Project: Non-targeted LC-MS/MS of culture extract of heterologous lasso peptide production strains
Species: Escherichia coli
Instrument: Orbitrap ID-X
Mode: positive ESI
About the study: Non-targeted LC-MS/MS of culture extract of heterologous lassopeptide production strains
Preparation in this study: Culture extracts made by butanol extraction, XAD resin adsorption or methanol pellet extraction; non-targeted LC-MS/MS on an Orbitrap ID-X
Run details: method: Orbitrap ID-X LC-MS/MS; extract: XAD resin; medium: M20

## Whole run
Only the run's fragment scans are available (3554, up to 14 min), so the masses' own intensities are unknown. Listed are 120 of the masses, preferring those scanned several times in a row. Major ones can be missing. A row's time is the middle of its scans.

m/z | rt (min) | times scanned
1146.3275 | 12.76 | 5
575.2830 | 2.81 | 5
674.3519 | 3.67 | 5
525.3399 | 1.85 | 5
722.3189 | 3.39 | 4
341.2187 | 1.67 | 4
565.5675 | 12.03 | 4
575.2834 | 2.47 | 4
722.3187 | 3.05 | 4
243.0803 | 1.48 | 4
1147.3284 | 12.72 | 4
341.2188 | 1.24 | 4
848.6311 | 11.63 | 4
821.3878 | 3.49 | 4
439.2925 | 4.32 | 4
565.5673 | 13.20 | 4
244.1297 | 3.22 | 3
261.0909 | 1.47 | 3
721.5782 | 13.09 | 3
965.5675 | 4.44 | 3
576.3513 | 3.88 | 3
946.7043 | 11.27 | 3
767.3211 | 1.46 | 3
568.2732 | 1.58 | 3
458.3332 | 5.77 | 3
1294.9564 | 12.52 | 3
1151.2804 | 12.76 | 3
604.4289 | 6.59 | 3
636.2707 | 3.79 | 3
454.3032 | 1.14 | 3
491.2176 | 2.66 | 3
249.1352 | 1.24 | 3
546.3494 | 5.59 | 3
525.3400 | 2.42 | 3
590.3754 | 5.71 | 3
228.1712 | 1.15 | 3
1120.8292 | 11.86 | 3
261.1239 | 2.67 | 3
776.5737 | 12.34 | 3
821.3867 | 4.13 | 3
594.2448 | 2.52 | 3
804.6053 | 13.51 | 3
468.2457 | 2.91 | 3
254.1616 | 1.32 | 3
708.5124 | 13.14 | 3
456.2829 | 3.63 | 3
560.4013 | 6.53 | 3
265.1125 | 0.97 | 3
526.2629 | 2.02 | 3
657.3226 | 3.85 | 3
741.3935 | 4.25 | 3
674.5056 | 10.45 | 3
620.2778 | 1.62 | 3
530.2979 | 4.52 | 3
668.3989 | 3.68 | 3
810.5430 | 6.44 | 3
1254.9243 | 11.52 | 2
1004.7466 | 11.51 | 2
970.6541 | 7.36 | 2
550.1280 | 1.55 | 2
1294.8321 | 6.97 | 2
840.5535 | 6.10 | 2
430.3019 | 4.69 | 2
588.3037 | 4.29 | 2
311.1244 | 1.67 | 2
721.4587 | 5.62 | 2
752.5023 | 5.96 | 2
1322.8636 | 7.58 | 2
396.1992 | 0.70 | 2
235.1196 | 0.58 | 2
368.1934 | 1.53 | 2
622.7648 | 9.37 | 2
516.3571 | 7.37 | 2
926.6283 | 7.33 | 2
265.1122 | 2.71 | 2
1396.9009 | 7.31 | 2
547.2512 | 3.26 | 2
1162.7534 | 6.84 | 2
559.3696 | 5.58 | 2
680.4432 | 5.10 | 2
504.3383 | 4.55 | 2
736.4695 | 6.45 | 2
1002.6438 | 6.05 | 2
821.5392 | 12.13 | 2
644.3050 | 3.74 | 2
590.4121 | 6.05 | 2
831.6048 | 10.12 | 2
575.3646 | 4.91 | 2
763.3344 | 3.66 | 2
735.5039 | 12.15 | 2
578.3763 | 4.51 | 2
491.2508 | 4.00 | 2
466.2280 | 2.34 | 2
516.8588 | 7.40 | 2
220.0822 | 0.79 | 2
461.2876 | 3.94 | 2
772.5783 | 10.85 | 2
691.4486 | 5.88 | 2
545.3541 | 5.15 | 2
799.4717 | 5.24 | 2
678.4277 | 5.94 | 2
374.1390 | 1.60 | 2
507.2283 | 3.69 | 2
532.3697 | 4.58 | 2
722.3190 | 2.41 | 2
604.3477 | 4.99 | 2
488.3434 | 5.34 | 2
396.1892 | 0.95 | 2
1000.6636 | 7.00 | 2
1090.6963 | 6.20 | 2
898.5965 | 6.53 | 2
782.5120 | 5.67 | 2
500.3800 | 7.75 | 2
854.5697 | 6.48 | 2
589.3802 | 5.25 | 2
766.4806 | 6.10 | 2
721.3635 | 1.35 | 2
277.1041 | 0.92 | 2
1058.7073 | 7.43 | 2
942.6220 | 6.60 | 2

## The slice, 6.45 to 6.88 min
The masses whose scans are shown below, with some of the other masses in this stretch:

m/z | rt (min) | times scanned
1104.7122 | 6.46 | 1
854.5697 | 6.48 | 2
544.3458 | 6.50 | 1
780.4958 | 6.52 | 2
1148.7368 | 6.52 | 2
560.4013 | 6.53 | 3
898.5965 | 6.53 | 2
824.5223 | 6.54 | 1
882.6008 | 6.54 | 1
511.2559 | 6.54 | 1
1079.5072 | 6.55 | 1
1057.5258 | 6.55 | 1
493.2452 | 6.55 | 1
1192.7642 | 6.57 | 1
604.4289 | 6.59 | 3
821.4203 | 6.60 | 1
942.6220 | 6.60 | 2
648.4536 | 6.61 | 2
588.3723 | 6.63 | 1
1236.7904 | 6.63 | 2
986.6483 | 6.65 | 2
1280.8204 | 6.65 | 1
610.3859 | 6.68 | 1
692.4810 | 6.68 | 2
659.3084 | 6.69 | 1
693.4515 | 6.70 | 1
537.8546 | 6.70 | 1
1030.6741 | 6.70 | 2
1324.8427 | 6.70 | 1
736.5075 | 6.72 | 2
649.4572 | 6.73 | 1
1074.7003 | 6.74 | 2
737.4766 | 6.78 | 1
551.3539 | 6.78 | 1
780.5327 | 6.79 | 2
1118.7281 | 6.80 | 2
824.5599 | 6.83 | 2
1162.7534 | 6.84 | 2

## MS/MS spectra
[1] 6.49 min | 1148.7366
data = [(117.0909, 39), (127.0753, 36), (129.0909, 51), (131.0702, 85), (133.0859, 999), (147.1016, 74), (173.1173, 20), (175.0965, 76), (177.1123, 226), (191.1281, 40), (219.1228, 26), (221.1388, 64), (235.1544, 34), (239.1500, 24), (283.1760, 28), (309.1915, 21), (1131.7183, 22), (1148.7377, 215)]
Small ions: 147.1016 C7H15O3+, 131.0702 C6H11O3+, 129.0909 C7H13O2+. No confident formula. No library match.

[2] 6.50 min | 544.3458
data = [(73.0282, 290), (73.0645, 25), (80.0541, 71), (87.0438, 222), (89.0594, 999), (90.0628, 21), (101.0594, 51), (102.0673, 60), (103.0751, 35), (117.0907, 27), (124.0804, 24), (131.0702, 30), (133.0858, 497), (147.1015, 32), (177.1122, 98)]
Small ions: 101.0594 C5H9O2+, 89.0594 C4H9O2+, 87.0438 C4H7O2+, 73.0282 C3H5O2+. No confident formula. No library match.

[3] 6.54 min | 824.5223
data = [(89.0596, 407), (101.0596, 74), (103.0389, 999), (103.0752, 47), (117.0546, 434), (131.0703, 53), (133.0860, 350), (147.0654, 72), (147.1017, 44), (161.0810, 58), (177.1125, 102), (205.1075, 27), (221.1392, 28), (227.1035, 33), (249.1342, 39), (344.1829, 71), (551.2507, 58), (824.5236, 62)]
Small ions: 147.0654 C6H11O4+, 117.0546 C5H9O3+, 103.0389 C4H7O3+, 101.0596 C5H9O2+, 89.0596 C4H9O2+. No confident formula. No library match.

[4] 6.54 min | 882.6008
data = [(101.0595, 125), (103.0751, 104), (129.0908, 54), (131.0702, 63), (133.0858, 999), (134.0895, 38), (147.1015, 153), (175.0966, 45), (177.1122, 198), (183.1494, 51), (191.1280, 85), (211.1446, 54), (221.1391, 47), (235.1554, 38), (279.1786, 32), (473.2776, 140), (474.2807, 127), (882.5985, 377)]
Best ion formula, uncertain: C41H88NO18+.

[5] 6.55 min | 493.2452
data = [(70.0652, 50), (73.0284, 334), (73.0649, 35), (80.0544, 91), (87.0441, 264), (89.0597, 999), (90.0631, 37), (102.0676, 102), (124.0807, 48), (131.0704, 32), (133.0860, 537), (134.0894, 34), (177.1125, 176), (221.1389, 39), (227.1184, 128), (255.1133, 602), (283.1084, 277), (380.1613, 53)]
Best ion formula, uncertain: C27H33N4O5+.

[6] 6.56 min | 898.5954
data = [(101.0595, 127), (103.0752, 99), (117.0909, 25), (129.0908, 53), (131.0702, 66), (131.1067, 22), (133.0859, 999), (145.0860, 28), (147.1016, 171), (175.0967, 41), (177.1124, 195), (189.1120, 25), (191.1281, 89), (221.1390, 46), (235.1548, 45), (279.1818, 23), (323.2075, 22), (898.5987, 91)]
Small ions: 147.1016 C7H15O3+, 131.0702 C6H11O3+, 129.0908 C7H13O2+, 103.0752 C5H11O2+, 101.0595 C5H9O2+. No confident formula. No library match.

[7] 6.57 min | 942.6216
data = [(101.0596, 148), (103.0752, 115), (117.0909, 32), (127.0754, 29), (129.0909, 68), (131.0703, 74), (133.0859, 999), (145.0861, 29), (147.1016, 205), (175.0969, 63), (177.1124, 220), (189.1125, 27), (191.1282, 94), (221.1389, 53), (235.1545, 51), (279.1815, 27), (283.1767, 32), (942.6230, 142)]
Small ions: 147.1016 C7H15O3+, 131.0703 C6H11O3+, 129.0909 C7H13O2+, 103.0752 C5H11O2+, 101.0596 C5H9O2+. No confident formula. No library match.

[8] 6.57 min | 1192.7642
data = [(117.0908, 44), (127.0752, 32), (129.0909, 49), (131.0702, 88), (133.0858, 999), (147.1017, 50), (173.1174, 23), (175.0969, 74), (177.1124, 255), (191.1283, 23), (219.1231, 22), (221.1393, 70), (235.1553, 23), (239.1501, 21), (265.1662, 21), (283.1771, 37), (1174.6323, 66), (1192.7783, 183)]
Best ion formula, uncertain: C54H114NO26+.

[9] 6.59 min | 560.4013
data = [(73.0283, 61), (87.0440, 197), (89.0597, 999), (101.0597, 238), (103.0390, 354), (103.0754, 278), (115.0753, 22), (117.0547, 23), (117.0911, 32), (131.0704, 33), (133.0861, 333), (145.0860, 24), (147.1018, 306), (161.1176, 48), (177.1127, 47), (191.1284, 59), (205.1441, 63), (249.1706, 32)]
Likely formula C26H54O11 ([M+NH4]+, ion C26H58NO11+).

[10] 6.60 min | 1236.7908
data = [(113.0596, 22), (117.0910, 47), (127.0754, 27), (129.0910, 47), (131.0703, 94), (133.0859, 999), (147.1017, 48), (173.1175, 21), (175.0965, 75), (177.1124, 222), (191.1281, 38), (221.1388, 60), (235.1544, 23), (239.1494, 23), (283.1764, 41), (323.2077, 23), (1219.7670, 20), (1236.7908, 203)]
Small ions: 131.0703 C6H11O3+. No confident formula. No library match.

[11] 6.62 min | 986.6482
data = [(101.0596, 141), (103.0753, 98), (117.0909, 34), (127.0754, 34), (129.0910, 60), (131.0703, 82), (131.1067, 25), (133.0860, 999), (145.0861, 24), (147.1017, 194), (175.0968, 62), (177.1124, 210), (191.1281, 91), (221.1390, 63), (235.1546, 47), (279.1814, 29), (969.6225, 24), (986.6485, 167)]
Small ions: 147.1017 C7H15O3+, 131.0703 C6H11O3+, 129.0910 C7H13O2+, 103.0753 C5H11O2+, 101.0596 C5H9O2+. No confident formula. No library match.

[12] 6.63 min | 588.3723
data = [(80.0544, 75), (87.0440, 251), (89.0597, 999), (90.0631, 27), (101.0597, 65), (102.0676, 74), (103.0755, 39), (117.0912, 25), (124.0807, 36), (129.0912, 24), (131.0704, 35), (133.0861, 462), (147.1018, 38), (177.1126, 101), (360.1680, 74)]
Small ions: 101.0597 C5H9O2+, 89.0597 C4H9O2+, 87.0440 C4H7O2+. No confident formula. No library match.

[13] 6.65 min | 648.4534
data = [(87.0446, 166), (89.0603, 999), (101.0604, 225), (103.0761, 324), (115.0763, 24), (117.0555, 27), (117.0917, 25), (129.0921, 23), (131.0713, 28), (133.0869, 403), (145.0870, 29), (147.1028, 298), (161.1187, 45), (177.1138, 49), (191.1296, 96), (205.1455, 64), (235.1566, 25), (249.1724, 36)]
Likely formula C30H62O13 ([M+NH4]+, ion C30H66NO13+).

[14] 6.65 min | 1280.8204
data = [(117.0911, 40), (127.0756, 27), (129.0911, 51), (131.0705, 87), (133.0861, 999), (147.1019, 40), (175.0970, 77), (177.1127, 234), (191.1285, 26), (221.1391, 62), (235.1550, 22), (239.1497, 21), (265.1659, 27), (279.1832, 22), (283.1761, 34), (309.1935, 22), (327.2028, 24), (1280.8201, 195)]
Small ions: 131.0705 C6H11O3+, 129.0911 C7H13O2+. No confident formula. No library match.

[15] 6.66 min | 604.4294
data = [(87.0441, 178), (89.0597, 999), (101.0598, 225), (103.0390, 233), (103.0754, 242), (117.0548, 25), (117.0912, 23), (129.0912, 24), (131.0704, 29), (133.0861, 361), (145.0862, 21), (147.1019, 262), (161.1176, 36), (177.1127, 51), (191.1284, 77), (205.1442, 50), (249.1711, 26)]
Likely formula C28H58O12 ([M+NH4]+, ion C28H62NO12+).

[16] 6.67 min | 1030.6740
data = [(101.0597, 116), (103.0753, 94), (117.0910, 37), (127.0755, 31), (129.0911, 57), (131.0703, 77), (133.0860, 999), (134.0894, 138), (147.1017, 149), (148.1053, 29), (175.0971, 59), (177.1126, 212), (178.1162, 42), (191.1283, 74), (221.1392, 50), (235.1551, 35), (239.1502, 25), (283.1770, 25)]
Small ions: 147.1017 C7H15O3+, 131.0703 C6H11O3+, 129.0911 C7H13O2+, 103.0753 C5H11O2+, 101.0597 C5H9O2+. No confident formula. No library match.

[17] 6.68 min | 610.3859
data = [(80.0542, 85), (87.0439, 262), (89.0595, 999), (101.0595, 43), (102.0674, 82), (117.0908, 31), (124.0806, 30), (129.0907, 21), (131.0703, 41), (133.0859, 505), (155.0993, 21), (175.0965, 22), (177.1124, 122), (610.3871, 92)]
Small ions: 89.0595 C4H9O2+, 87.0439 C4H7O2+. Formula candidates: C33H57NO7P+, score 0.12. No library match.

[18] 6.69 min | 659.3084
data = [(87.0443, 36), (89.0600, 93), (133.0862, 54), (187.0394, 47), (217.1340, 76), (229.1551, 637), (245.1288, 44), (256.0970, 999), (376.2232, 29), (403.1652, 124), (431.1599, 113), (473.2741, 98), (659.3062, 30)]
Small ions: 89.0600 C4H9O2+. Formula candidates: C36H43N4O8+, score 0.12. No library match.

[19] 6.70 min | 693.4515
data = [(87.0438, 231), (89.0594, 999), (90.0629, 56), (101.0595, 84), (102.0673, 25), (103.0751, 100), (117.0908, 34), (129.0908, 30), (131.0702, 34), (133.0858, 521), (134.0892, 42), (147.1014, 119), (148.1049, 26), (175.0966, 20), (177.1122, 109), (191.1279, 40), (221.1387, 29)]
Small ions: 147.1014 C7H15O3+, 103.0751 C5H11O2+, 101.0595 C5H9O2+, 89.0594 C4H9O2+, 87.0438 C4H7O2+. Formula candidates: C39H66O8P+, score 0.57. The first would be C39H65O8P as [M+H]+. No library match.

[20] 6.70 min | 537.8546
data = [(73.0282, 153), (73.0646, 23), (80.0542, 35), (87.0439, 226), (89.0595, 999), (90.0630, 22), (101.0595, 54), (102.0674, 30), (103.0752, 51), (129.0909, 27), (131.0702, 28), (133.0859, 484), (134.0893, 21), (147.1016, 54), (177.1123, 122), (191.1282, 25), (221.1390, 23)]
Small ions: 147.1016 C7H15O3+, 101.0595 C5H9O2+, 89.0595 C4H9O2+, 87.0439 C4H7O2+, 73.0282 C3H5O2+. No confident formula. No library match.

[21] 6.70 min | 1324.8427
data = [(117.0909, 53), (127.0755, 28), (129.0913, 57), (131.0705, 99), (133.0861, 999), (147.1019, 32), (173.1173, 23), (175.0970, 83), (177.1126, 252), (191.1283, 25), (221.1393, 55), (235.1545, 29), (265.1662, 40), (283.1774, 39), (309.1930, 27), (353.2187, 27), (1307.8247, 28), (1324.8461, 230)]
Small ions: 131.0705 C6H11O3+, 129.0913 C7H13O2+, 117.0909 C6H13O2+. No confident formula. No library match.

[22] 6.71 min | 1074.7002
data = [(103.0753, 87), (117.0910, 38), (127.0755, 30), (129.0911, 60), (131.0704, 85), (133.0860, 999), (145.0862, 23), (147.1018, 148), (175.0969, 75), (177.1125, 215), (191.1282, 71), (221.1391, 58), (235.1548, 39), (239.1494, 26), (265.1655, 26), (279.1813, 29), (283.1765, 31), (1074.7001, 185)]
Small ions: 147.1018 C7H15O3+, 131.0704 C6H11O3+, 129.0911 C7H13O2+, 103.0753 C5H11O2+. No confident formula. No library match.

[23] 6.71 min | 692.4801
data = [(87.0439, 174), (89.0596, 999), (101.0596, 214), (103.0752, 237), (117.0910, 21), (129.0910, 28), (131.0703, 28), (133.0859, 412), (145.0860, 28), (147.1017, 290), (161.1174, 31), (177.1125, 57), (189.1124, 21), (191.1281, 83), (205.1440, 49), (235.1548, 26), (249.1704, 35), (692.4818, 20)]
Likely formula C32H66O14 ([M+NH4]+, ion C32H70NO14+).

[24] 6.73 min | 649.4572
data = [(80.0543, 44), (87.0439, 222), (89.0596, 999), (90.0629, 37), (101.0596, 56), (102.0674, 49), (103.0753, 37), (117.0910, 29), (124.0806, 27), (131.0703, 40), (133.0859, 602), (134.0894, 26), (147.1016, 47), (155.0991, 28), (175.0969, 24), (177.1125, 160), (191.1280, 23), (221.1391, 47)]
Small ions: 101.0596 C5H9O2+, 89.0596 C4H9O2+, 87.0439 C4H7O2+. Formula candidates: C33H66N2O8P+, score 0.24. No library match.

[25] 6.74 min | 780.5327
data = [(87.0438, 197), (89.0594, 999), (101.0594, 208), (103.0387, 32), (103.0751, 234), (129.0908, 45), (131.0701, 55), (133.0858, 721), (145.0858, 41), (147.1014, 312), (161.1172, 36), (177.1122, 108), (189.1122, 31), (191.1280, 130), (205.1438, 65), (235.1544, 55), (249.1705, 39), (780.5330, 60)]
Best ion formula, uncertain: C36H78NO16+.

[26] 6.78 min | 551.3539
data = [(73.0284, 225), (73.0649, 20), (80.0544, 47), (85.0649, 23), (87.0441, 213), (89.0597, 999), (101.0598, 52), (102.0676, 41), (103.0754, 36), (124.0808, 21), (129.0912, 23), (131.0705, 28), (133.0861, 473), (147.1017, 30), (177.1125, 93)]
Small ions: 101.0598 C5H9O2+, 89.0597 C4H9O2+, 87.0441 C4H7O2+, 73.0284 C3H5O2+. Formula candidates: C26H51N2O10+, score 0.13. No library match.

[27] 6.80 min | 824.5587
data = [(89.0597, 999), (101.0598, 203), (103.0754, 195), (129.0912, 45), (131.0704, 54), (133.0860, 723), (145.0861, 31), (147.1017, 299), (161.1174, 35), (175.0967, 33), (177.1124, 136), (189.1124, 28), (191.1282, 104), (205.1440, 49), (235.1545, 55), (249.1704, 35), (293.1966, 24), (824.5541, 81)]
Small ions: 147.1017 C7H15O3+, 131.0704 C6H11O3+, 103.0754 C5H11O2+, 101.0598 C5H9O2+, 89.0597 C4H9O2+. No confident formula. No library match.

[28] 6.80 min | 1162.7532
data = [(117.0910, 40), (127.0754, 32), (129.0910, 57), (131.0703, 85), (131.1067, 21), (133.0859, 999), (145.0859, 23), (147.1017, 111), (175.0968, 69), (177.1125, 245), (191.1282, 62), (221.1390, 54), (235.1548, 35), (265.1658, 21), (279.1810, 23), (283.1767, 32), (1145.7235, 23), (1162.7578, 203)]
Small ions: 147.1017 C7H15O3+, 131.0703 C6H11O3+, 129.0910 C7H13O2+. No confident formula. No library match.

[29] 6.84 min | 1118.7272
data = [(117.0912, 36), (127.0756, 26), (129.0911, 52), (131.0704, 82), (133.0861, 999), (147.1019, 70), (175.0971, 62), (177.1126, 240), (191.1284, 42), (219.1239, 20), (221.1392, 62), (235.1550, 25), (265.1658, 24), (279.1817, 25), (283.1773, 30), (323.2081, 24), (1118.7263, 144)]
Small ions: 147.1019 C7H15O3+, 131.0704 C6H11O3+, 129.0911 C7H13O2+. No confident formula. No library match.

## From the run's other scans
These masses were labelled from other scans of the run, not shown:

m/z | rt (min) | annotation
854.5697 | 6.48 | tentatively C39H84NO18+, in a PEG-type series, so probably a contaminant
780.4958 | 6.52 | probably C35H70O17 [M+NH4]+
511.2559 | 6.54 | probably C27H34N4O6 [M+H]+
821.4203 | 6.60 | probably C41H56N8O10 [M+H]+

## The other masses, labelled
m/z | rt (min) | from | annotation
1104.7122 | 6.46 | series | likely a PEG-type polymer or detergent, in a series with steps of C2H4O
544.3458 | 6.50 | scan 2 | not assigned
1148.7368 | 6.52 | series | likely a PEG-type polymer or detergent, in a series with steps of C2H4O
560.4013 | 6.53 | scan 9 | probably C26H54O11 [M+NH4]+, in a PEG-type series, so probably a contaminant
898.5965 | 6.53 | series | likely a PEG-type polymer or detergent, in a series with steps of C2H4O
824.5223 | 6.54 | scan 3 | not assigned
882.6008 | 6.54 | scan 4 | tentatively C41H88NO18+
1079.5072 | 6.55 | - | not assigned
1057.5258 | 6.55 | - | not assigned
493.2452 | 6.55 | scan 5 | tentatively C27H33N4O5+
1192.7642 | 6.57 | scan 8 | tentatively C54H114NO26+, in a PEG-type series, so probably a contaminant
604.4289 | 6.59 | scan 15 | probably C28H58O12 [M+NH4]+, in a PEG-type series, so probably a contaminant
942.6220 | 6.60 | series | likely a PEG-type polymer or detergent, in a series with steps of C2H4O
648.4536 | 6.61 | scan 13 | probably C30H62O13 [M+NH4]+, in a PEG-type series, so probably a contaminant
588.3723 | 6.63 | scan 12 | not assigned
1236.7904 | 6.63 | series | likely a PEG-type polymer or detergent, in a series with steps of C2H4O
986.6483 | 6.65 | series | likely a PEG-type polymer or detergent, in a series with steps of C2H4O
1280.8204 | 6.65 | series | likely a PEG-type polymer or detergent, in a series with steps of C2H4O
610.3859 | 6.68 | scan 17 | not assigned
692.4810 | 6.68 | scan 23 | probably C32H66O14 [M+NH4]+, in a PEG-type series, so probably a contaminant
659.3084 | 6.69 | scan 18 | not assigned
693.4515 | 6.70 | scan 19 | not assigned
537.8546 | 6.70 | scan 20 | not assigned
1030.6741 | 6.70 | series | likely a PEG-type polymer or detergent, in a series with steps of C2H4O
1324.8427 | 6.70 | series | likely a PEG-type polymer or detergent, in a series with steps of C2H4O
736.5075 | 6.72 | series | likely a PEG-type polymer or detergent, in a series with steps of C2H4O
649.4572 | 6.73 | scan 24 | not assigned
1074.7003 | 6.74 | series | likely a PEG-type polymer or detergent, in a series with steps of C2H4O
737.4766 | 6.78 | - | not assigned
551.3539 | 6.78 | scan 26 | not assigned
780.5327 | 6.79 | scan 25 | tentatively C36H78NO16+, in a PEG-type series, so probably a contaminant
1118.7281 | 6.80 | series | likely a PEG-type polymer or detergent, in a series with steps of C2H4O
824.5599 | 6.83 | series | likely a PEG-type polymer or detergent, in a series with steps of C2H4O
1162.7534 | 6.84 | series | likely a PEG-type polymer or detergent, in a series with steps of C2H4O